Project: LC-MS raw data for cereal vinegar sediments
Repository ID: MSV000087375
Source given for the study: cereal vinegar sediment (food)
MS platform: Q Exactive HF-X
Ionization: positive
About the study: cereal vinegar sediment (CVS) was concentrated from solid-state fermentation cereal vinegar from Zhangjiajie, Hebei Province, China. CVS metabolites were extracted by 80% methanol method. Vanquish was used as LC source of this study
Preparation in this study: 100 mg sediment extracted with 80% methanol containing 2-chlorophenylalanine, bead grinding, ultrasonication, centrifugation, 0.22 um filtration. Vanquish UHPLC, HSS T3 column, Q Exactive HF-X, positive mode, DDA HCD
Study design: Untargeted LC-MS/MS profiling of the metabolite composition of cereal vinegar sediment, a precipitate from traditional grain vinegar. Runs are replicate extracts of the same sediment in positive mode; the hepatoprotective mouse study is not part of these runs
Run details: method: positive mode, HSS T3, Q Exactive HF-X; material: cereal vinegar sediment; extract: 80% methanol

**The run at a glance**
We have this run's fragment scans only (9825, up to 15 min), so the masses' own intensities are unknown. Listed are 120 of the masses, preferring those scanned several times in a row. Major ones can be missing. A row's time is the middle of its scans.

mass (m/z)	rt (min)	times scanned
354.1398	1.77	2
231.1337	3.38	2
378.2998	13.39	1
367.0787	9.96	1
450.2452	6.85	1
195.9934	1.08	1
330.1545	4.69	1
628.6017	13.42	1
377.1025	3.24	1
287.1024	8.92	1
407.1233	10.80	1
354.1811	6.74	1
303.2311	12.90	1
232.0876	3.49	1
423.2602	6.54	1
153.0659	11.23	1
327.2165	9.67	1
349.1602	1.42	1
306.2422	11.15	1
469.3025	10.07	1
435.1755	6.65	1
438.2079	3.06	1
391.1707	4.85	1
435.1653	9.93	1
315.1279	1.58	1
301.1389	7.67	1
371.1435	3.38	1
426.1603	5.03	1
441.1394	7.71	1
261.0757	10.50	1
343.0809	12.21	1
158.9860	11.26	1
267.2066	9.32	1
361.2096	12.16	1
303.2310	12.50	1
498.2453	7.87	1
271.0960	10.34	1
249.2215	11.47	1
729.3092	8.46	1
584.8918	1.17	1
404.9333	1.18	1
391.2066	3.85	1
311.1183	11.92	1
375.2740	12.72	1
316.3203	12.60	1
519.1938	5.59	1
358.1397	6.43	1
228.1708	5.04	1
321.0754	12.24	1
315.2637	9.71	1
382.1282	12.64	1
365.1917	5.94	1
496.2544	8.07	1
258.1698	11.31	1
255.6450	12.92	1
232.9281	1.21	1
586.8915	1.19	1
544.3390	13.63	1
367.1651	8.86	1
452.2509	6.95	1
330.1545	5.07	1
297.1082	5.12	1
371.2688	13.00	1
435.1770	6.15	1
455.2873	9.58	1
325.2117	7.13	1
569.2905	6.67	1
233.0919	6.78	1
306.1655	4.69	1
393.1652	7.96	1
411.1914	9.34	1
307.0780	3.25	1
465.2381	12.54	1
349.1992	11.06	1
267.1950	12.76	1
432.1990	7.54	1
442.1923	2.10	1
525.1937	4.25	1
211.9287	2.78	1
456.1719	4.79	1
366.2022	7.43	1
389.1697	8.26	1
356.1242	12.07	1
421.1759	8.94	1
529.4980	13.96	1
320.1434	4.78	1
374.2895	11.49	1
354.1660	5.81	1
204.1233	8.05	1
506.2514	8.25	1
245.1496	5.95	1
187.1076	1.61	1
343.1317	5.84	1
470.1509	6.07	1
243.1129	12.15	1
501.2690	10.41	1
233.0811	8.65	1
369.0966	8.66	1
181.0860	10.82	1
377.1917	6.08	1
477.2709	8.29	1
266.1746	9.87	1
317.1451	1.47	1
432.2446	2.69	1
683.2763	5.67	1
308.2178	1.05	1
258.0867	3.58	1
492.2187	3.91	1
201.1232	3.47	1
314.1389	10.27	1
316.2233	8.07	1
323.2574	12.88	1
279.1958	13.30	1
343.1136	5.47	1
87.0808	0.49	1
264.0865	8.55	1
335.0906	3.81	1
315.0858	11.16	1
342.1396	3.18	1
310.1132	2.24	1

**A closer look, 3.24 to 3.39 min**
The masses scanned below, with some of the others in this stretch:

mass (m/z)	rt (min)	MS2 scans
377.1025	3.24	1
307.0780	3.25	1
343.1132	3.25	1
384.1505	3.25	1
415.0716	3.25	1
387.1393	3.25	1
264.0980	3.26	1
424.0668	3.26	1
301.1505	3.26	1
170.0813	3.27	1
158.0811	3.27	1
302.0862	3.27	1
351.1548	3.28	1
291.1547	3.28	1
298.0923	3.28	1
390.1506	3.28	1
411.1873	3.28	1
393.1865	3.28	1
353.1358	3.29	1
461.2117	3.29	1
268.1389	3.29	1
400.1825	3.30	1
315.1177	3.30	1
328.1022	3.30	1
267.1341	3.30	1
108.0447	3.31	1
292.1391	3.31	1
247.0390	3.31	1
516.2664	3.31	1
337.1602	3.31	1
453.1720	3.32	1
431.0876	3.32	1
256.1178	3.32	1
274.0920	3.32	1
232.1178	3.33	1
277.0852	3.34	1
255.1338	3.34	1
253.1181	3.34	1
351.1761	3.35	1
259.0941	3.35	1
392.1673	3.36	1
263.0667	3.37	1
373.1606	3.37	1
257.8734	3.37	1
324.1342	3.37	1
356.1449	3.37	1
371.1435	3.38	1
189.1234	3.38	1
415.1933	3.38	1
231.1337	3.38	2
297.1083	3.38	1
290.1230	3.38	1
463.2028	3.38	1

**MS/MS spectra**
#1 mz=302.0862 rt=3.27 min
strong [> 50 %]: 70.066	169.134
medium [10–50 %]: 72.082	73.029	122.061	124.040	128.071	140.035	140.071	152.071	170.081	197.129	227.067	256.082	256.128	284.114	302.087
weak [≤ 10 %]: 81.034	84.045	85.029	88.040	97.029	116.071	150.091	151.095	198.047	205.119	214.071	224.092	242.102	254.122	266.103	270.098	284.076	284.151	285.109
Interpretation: Precursor loses CH2O2 to 256.082, C6H10O5 to 140.035. Low-mass fragments fit 140.071 C7H10NO2+, 140.035 C6H6NO3+, 128.071 C6H10NO2+, 124.040 C6H6NO2+, 122.061 C7H8NO+, 116.071 C5H10NO2+, 97.029 C5H5O2+, 88.040 C3H6NO2+, 85.029 C4H5O2+, 84.045 C4H6NO+, 81.034 C5H5O+, 73.029 C3H5O2+, 72.082 C4H10N+, 70.066 C4H8N+. Commonly read as 70.066 (proline immonium), though other structures fit. No formula scored well. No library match.

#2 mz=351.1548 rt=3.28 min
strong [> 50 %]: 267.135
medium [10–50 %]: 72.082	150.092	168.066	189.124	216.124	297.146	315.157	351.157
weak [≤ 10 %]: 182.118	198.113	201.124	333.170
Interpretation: Best formula C17H22N2O6 as [M+H]+; not identified further.
Annotated peaks:
- m/z 72.082 C4H10N+
- m/z 150.092 C9H12NO+
- m/z 168.066 C8H10NO3+
- m/z 182.118 C10H16NO2+
- m/z 189.124 C8H17N2O3+
- m/z 198.113 C10H16NO3+
- m/z 201.124 C9H17N2O3+
- m/z 216.124 C10H18NO4+
- m/z 267.135 C13H19N2O4+
- m/z 297.146 C14H21N2O5+
- m/z 351.157 C17H23N2O6+ (precursor)

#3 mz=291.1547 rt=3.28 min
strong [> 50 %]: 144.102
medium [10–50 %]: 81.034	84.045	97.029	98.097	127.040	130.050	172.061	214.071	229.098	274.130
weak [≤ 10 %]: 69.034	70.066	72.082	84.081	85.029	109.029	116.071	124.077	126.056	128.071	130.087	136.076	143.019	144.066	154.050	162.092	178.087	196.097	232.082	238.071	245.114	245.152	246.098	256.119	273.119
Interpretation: The ion is C12H23N2O6+. Confidence 0.97. Class: Carboxylic acids and derivatives.
Annotated peaks:
- m/z 69.034 C4H5O+
- m/z 70.066 C4H8N+
- m/z 72.082 C4H10N+
- m/z 81.034 C5H5O+
- m/z 84.045 C4H6NO+
- m/z 84.081 C5H10N+
- m/z 85.029 C4H5O2+
- m/z 97.029 C5H5O2+
- m/z 98.097 C6H12N+
- m/z 109.029 C6H5O2+
- m/z 116.071 C5H10NO2+
- m/z 124.077 C7H10NO+
- m/z 126.056 C6H8NO2+
- m/z 127.040 C6H7O3+
- m/z 128.071 C6H10NO2+
- m/z 130.050 C5H8NO3+
- m/z 130.087 C6H12NO2+
- m/z 136.076 C8H10NO+
- m/z 144.066 C6H10NO3+
- m/z 144.102 C7H14NO2+
- m/z 154.050 C7H8NO3+
- m/z 162.092 C10H12NO+
- m/z 172.061 C7H10NO4+
- m/z 178.087 C10H12NO2+
- m/z 196.097 C10H14NO3+
- m/z 232.082 C9H14NO6+
- m/z 245.114 C10H17N2O5+
- m/z 245.152 C11H21N2O4+
- m/z 246.098 C10H16NO6+
- m/z 256.119 C12H18NO5+
- m/z 274.130 C12H20NO6+

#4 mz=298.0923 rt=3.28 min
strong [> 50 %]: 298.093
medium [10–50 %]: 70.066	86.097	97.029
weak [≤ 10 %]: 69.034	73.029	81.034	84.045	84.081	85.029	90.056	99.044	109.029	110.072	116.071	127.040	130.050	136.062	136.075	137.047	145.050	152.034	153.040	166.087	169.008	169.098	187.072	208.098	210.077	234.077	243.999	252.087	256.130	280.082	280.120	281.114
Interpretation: Tentative composition C13H16NO7+. Confidence 0.82.
Annotated peaks:
- m/z 69.034 C4H5O+
- m/z 70.066 C4H8N+
- m/z 73.029 C3H5O2+
- m/z 81.034 C5H5O+
- m/z 84.045 C4H6NO+
- m/z 84.081 C5H10N+
- m/z 85.029 C4H5O2+
- m/z 86.097 C5H12N+
- m/z 90.056 C3H8NO2+
- m/z 97.029 C5H5O2+
- m/z 99.044 C5H7O2+
- m/z 109.029 C6H5O2+
- m/z 116.071 C5H10NO2+
- m/z 127.040 C6H7O3+
- m/z 130.050 C5H8NO3+
- m/z 136.062 C4H10NO4+
- m/z 136.075 C8H10NO+
- m/z 137.047 C7H7NO2+•
- m/z 145.050 C6H9O4+
- m/z 152.034 C7H6NO3+
- m/z 153.040 C4H9O6+
- m/z 166.087 C9H12NO2+
- m/z 208.098 C11H14NO3+
- m/z 210.077 C10H12NO4+
- m/z 234.077 C12H12NO4+
- m/z 280.082 C13H14NO6+
- m/z 298.093 C13H16NO7+ (precursor)

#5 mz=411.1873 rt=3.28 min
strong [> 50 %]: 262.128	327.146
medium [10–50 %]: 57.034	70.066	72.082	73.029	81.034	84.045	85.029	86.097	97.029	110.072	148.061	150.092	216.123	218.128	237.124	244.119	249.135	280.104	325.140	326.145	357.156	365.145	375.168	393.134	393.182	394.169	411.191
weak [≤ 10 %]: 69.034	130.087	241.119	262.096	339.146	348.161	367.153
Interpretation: Precursor loses 2 H2O to 375.168, 3 H2O to 357.156, C6H10O5 to 249.135. Low-mass fragments fit 150.092 C9H12NO+, 130.087 C6H12NO2+, 110.072 C5H8N3+, 97.029 C5H5O2+, 86.097 C5H12N+, 85.029 C4H5O2+, 84.045 C4H6NO+, 81.034 C5H5O+, 73.029 C3H5O2+, 72.082 C4H10N+, 70.066 C4H8N+, 69.034 C4H5O+, 57.034 C3H5O+. Commonly read as 86.097 (leucine or isoleucine immonium), though other structures fit. Candidate ion formulas, none certain: C18H27N4O7+, score 0.18. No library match.

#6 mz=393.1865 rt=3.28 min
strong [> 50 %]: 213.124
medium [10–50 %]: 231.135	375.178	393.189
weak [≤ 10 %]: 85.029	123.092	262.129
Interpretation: Ion C16H29N2O9+, likely [M+H]+ of C16H28N2O9; structure open. Confidence 0.84.
Annotated peaks:
- m/z 85.029 C4H5O2+
- m/z 123.092 C7H11N2+
- m/z 213.124 C10H17N2O3+
- m/z 231.135 C10H19N2O4+
- m/z 262.129 C11H20NO6+
- m/z 375.178 C16H27N2O8+
- m/z 393.189 C16H29N2O9+ (precursor)

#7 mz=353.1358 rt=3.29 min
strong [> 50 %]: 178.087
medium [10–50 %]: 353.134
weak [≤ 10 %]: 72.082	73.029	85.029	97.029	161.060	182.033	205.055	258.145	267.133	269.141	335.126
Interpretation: Low-mass fragments fit 85.029 C4H5O2+, 73.029 C3H5O2+. No formula scored well. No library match.

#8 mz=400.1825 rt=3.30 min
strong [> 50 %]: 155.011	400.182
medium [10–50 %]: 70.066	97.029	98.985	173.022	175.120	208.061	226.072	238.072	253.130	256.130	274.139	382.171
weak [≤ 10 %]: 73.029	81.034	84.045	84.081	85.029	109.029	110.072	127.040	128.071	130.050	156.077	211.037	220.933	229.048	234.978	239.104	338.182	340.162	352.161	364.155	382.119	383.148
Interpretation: Precursor loses C2H4O2 to 340.162. Low-mass fragments fit 156.077 C6H10N3O2+, 130.050 C5H8NO3+, 128.071 C6H10NO2+, 127.040 C6H7O3+, 110.072 C5H8N3+, 109.029 C6H5O2+, 97.029 C5H5O2+, 85.029 C4H5O2+, 84.081 C5H10N+, 84.045 C4H6NO+, 81.034 C5H5O+, 73.029 C3H5O2+, 70.066 C4H8N+. Commonly read as 70.066 (proline immonium), though other structures fit. No formula scored well. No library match.

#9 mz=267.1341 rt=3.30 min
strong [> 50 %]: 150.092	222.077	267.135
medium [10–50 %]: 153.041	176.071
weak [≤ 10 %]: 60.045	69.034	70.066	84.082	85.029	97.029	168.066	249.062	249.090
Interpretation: The ion is C13H19N2O4+. Confidence 0.96.
Annotated peaks:
- m/z 60.045 C2H6NO+
- m/z 69.034 C4H5O+
- m/z 70.066 C4H8N+
- m/z 84.082 C5H10N+
- m/z 85.029 C4H5O2+
- m/z 97.029 C5H5O2+
- m/z 150.092 C9H12NO+
- m/z 168.066 C8H10NO3+
- m/z 176.071 C10H10NO2+
- m/z 222.077 C11H12NO4+
- m/z 267.135 C13H19N2O4+ (precursor)

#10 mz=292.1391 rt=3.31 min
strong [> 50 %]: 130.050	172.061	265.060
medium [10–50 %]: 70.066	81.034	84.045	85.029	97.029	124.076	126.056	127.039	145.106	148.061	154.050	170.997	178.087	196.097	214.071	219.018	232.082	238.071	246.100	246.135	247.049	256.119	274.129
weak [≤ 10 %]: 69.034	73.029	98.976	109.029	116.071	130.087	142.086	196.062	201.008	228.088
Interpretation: The ion is C12H22NO7+. Confidence 0.99.
Annotated peaks:
- m/z 69.034 C4H5O+
- m/z 70.066 C4H8N+
- m/z 73.029 C3H5O2+
- m/z 81.034 C5H5O+
- m/z 84.045 C4H6NO+
- m/z 85.029 C4H5O2+
- m/z 97.029 C5H5O2+
- m/z 109.029 C6H5O2+
- m/z 116.071 C5H10NO2+
- m/z 124.076 C7H10NO+
- m/z 126.056 C6H8NO2+
- m/z 127.039 C6H7O3+
- m/z 130.050 C5H8NO3+
- m/z 130.087 C6H12NO2+
- m/z 142.086 C7H12NO2+
- m/z 148.061 C5H10NO4+
- m/z 154.050 C7H8NO3+
- m/z 172.061 C7H10NO4+
- m/z 178.087 C10H12NO2+
- m/z 196.062 C9H10NO4+
- m/z 228.088 C10H14NO5+
- m/z 232.082 C9H14NO6+
- m/z 246.135 C11H20NO5+
- m/z 256.119 C12H18NO5+
- m/z 274.129 C12H20NO6+

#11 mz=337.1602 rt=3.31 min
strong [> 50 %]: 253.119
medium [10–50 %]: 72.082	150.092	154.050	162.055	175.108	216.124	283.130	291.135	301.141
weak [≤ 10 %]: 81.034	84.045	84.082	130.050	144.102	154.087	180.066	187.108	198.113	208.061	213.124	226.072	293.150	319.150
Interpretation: Ion C13H25N2O8+, likely [M+H]+ of C13H24N2O8; structure open. Confidence 0.99. Class: Carboxylic acids and derivatives.
Annotated peaks:
- m/z 72.082 C4H10N+
- m/z 81.034 C5H5O+
- m/z 84.045 C4H6NO+
- m/z 84.082 C5H10N+
- m/z 130.050 C5H8NO3+
- m/z 144.102 C7H14NO2+
- m/z 150.092 C9H12NO+
- m/z 154.050 C7H8NO3+
- m/z 154.087 C8H12NO2+
- m/z 162.055 C9H8NO2+
- m/z 175.108 C7H15N2O3+
- m/z 180.066 C9H10NO3+
- m/z 187.108 C8H15N2O3+
- m/z 198.113 C10H16NO3+
- m/z 208.061 C10H10NO4+
- m/z 213.124 C10H17N2O3+
- m/z 216.124 C10H18NO4+
- m/z 226.072 C10H12NO5+
- m/z 253.119 C12H17N2O4+
- m/z 283.130 C13H19N2O5+
- m/z 301.141 C13H21N2O6+

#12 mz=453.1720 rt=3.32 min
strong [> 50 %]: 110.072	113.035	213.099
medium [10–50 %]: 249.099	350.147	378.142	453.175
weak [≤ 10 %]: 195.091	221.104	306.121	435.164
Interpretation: Ion C18H25N6O8+, likely [M+H]+ of C18H24N6O8; structure open. Confidence 0.91. Class: Polypeptides.
Annotated peaks:
- m/z 110.072 C5H8N3+
- m/z 113.035 C4H5N2O2+
- m/z 213.099 C8H13N4O3+
- m/z 221.104 C10H13N4O2+
- m/z 350.147 C15H20N5O5+
- m/z 378.142 C16H20N5O6+
- m/z 435.164 C18H23N6O7+
- m/z 453.175 C18H25N6O8+ (precursor)
Chance of each structure:
- O=C(O)CCC(NC(=O)C1CCC(=O)N1)C(=O)NC(Cc1cnc[nH]1)C(=O)NCC(=O)O as [M+H]+ (in silico) 17%
- NC(CCC(=O)O)C(=O)NC(CCC(=O)O)C(=O)NC(Cc1cnc[nH]1)C(=O)NCC(=O)O as [M+H-H2O]+ (in silico) 3%
- not listed 80%

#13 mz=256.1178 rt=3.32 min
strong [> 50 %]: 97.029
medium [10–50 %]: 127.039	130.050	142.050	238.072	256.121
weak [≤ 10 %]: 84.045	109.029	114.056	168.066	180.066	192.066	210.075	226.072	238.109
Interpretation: The ion is C12H18NO5+. Confidence 0.98.
Annotated peaks:
- m/z 84.045 C4H6NO+
- m/z 97.029 C5H5O2+
- m/z 109.029 C6H5O2+
- m/z 114.056 C5H8NO2+
- m/z 127.039 C6H7O3+
- m/z 130.050 C5H8NO3+
- m/z 142.050 C6H8NO3+
- m/z 168.066 C8H10NO3+
- m/z 180.066 C9H10NO3+
- m/z 192.066 C10H10NO3+
- m/z 226.072 C10H12NO5+
- m/z 238.109 C12H16NO4+
- m/z 256.121 C12H18NO5+ (precursor)

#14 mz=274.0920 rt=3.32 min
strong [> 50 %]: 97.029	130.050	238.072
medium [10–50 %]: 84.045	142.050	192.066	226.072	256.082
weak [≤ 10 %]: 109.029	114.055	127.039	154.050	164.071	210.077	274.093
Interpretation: The ion is C11H16NO7+. Confidence 0.99. Class: Carboxylic acids and derivatives.
Annotated peaks:
- m/z 84.045 C4H6NO+
- m/z 97.029 C5H5O2+
- m/z 109.029 C6H5O2+
- m/z 114.055 C5H8NO2+
- m/z 127.039 C6H7O3+
- m/z 130.050 C5H8NO3+
- m/z 142.050 C6H8NO3+
- m/z 154.050 C7H8NO3+
- m/z 164.071 C9H10NO2+
- m/z 192.066 C10H10NO3+
- m/z 210.077 C10H12NO4+
- m/z 226.072 C10H12NO5+
- m/z 238.072 C11H12NO5+
- m/z 256.082 C11H14NO6+
- m/z 274.093 C11H16NO7+ (precursor)
Chance of each structure for C11H17NO8 [M+H-H2O]+:
- N-Fructosyl pyroglutamate, O=C(O)C1CCC(=O)N1CC1(O)OC(CO)C(O)C1O 12%
- O=C(O)C1CCC(=O)N1CC1(O)OCC(O)C(O)C1O 7%
- O=C(CN1C(=O)CCC1C(=O)O)C(O)C(O)C(O)CO 4%
- not listed 77%

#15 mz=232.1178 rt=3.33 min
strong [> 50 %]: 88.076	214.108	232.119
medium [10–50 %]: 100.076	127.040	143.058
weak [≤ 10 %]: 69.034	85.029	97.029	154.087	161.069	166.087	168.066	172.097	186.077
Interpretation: The ion is C10H18NO5+. Confidence 1.00.
Annotated peaks:
- m/z 69.034 C4H5O+
- m/z 85.029 C4H5O2+
- m/z 88.076 C4H10NO+
- m/z 97.029 C5H5O2+
- m/z 100.076 C5H10NO+
- m/z 127.040 C6H7O3+
- m/z 154.087 C8H12NO2+
- m/z 166.087 C9H12NO2+
- m/z 168.066 C8H10NO3+
- m/z 172.097 C8H14NO3+
- m/z 186.077 C8H12NO4+
- m/z 214.108 C10H16NO4+
- m/z 232.119 C10H18NO5+ (precursor)

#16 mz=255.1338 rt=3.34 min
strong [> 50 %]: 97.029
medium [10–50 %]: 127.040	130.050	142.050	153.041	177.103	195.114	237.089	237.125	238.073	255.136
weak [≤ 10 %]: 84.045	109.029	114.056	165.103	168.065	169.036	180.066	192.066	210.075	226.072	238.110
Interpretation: The ion is C12H19N2O4+. Confidence 0.97.
Annotated peaks:
- m/z 84.045 C4H6NO+
- m/z 97.029 C5H5O2+
- m/z 109.029 C6H5O2+
- m/z 114.056 C5H8NO2+
- m/z 127.040 C6H7O3+
- m/z 130.050 C5H8NO3+
- m/z 142.050 C6H8NO3+
- m/z 165.103 C9H13N2O+
- m/z 168.065 C8H10NO3+
- m/z 177.103 C10H13N2O+
- m/z 180.066 C9H10NO3+
- m/z 192.066 C10H10NO3+
- m/z 195.114 C10H15N2O2+
- m/z 237.125 C12H17N2O3+
- m/z 255.136 C12H19N2O4+ (precursor)

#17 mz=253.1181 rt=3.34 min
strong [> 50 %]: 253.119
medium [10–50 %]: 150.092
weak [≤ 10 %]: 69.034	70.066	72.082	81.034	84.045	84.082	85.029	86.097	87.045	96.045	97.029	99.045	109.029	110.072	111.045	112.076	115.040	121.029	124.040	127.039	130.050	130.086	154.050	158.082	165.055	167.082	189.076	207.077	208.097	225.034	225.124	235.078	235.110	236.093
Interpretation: The ion is C12H17N2O4+. Confidence 0.99.
Annotated peaks:
- m/z 69.034 C4H5O+
- m/z 70.066 C4H8N+
- m/z 72.082 C4H10N+
- m/z 81.034 C5H5O+
- m/z 84.045 C4H6NO+
- m/z 84.082 C5H10N+
- m/z 85.029 C4H5O2+
- m/z 86.097 C5H12N+
- m/z 87.045 C4H7O2+
- m/z 96.045 C5H6NO+
- m/z 97.029 C5H5O2+
- m/z 99.045 C5H7O2+
- m/z 109.029 C6H5O2+
- m/z 111.045 C6H7O2+
- m/z 112.076 C6H10NO+
- m/z 115.040 C5H7O3+
- m/z 121.029 C7H5O2+
- m/z 124.040 C6H6NO2+
- m/z 127.039 C6H7O3+
- m/z 130.050 C5H8NO3+
- m/z 130.086 C6H12NO2+
- m/z 150.092 C9H12NO+
- m/z 154.050 C7H8NO3+
- m/z 158.082 C7H12NO3+
- m/z 165.055 C9H9O3+
- m/z 167.082 C8H11N2O2+
- m/z 207.077 C10H11N2O3+
- m/z 208.097 C11H14NO3+
- m/z 225.124 C11H17N2O3+
- m/z 235.110 C12H15N2O3+
- m/z 236.093 C12H14NO4+
- m/z 253.119 C12H17N2O4+ (precursor)

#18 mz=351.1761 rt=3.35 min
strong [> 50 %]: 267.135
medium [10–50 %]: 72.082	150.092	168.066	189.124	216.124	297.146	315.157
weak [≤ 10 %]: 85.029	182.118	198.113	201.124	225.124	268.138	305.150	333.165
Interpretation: Ion C14H27N2O8+, likely [M+H]+ of C14H26N2O8; structure open. Confidence 0.97.
Annotated peaks:
- m/z 72.082 C4H10N+
- m/z 85.029 C4H5O2+
- m/z 150.092 C9H12NO+
- m/z 168.066 C8H10NO3+
- m/z 182.118 C10H16NO2+
- m/z 189.124 C8H17N2O3+
- m/z 198.113 C10H16NO3+
- m/z 201.124 C9H17N2O3+
- m/z 216.124 C10H18NO4+
- m/z 225.124 C11H17N2O3+
- m/z 267.135 C13H19N2O4+
- m/z 297.146 C14H21N2O5+
- m/z 315.157 C14H23N2O6+

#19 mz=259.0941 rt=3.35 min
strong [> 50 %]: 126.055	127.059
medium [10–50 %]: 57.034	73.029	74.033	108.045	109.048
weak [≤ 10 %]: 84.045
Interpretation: Low-mass fragments fit 126.055 C6H8NO2+, 108.045 C6H6NO+, 84.045 C4H6NO+, 73.029 C3H5O2+, 57.034 C3H5O+. No formula scored well. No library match.

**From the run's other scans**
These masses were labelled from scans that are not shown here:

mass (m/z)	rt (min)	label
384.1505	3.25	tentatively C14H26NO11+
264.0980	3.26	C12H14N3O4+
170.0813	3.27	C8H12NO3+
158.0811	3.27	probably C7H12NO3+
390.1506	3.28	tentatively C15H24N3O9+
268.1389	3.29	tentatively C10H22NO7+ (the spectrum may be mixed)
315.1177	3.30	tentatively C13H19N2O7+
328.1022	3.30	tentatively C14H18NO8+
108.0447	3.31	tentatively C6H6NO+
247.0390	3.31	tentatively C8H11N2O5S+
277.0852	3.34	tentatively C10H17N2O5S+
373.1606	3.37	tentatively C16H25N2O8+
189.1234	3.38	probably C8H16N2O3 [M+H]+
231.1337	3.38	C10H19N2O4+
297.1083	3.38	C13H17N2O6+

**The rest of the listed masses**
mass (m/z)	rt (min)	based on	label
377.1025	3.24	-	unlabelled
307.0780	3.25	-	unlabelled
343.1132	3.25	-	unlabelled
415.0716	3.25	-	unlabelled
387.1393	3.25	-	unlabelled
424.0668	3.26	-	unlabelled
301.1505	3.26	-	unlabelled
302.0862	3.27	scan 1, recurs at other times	unlabelled (perhaps background, or a peak's tail)
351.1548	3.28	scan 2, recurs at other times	probably C17H22N2O6 [M+H]+ (perhaps background, or a peak's tail)
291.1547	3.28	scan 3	C12H23N2O6+
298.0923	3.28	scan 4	tentatively C13H16NO7+
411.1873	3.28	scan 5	unlabelled
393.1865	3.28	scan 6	probably C16H28N2O9 [M+H]+
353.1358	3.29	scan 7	unlabelled
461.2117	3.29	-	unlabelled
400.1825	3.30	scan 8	unlabelled
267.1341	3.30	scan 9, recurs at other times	C13H19N2O4+ (perhaps background, or a peak's tail)
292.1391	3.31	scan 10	C12H22NO7+
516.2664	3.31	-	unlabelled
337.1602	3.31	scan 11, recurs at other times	probably C13H24N2O8 [M+H]+ (perhaps background, or a peak's tail)
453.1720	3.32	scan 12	probably C18H24N6O8 [M+H]+
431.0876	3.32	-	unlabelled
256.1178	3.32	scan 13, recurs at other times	C12H18NO5+ (perhaps background, or a peak's tail)
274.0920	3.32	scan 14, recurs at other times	C11H16NO7+ (perhaps background, or a peak's tail)
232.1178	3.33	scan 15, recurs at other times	C10H18NO5+ (perhaps background, or a peak's tail)
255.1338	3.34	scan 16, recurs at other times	C12H19N2O4+ (perhaps background, or a peak's tail)
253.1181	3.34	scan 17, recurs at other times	C12H17N2O4+ (perhaps background, or a peak's tail)
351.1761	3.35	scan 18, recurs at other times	probably C14H26N2O8 [M+H]+ (perhaps background, or a peak's tail)
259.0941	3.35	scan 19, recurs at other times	unlabelled (perhaps background, or a peak's tail)
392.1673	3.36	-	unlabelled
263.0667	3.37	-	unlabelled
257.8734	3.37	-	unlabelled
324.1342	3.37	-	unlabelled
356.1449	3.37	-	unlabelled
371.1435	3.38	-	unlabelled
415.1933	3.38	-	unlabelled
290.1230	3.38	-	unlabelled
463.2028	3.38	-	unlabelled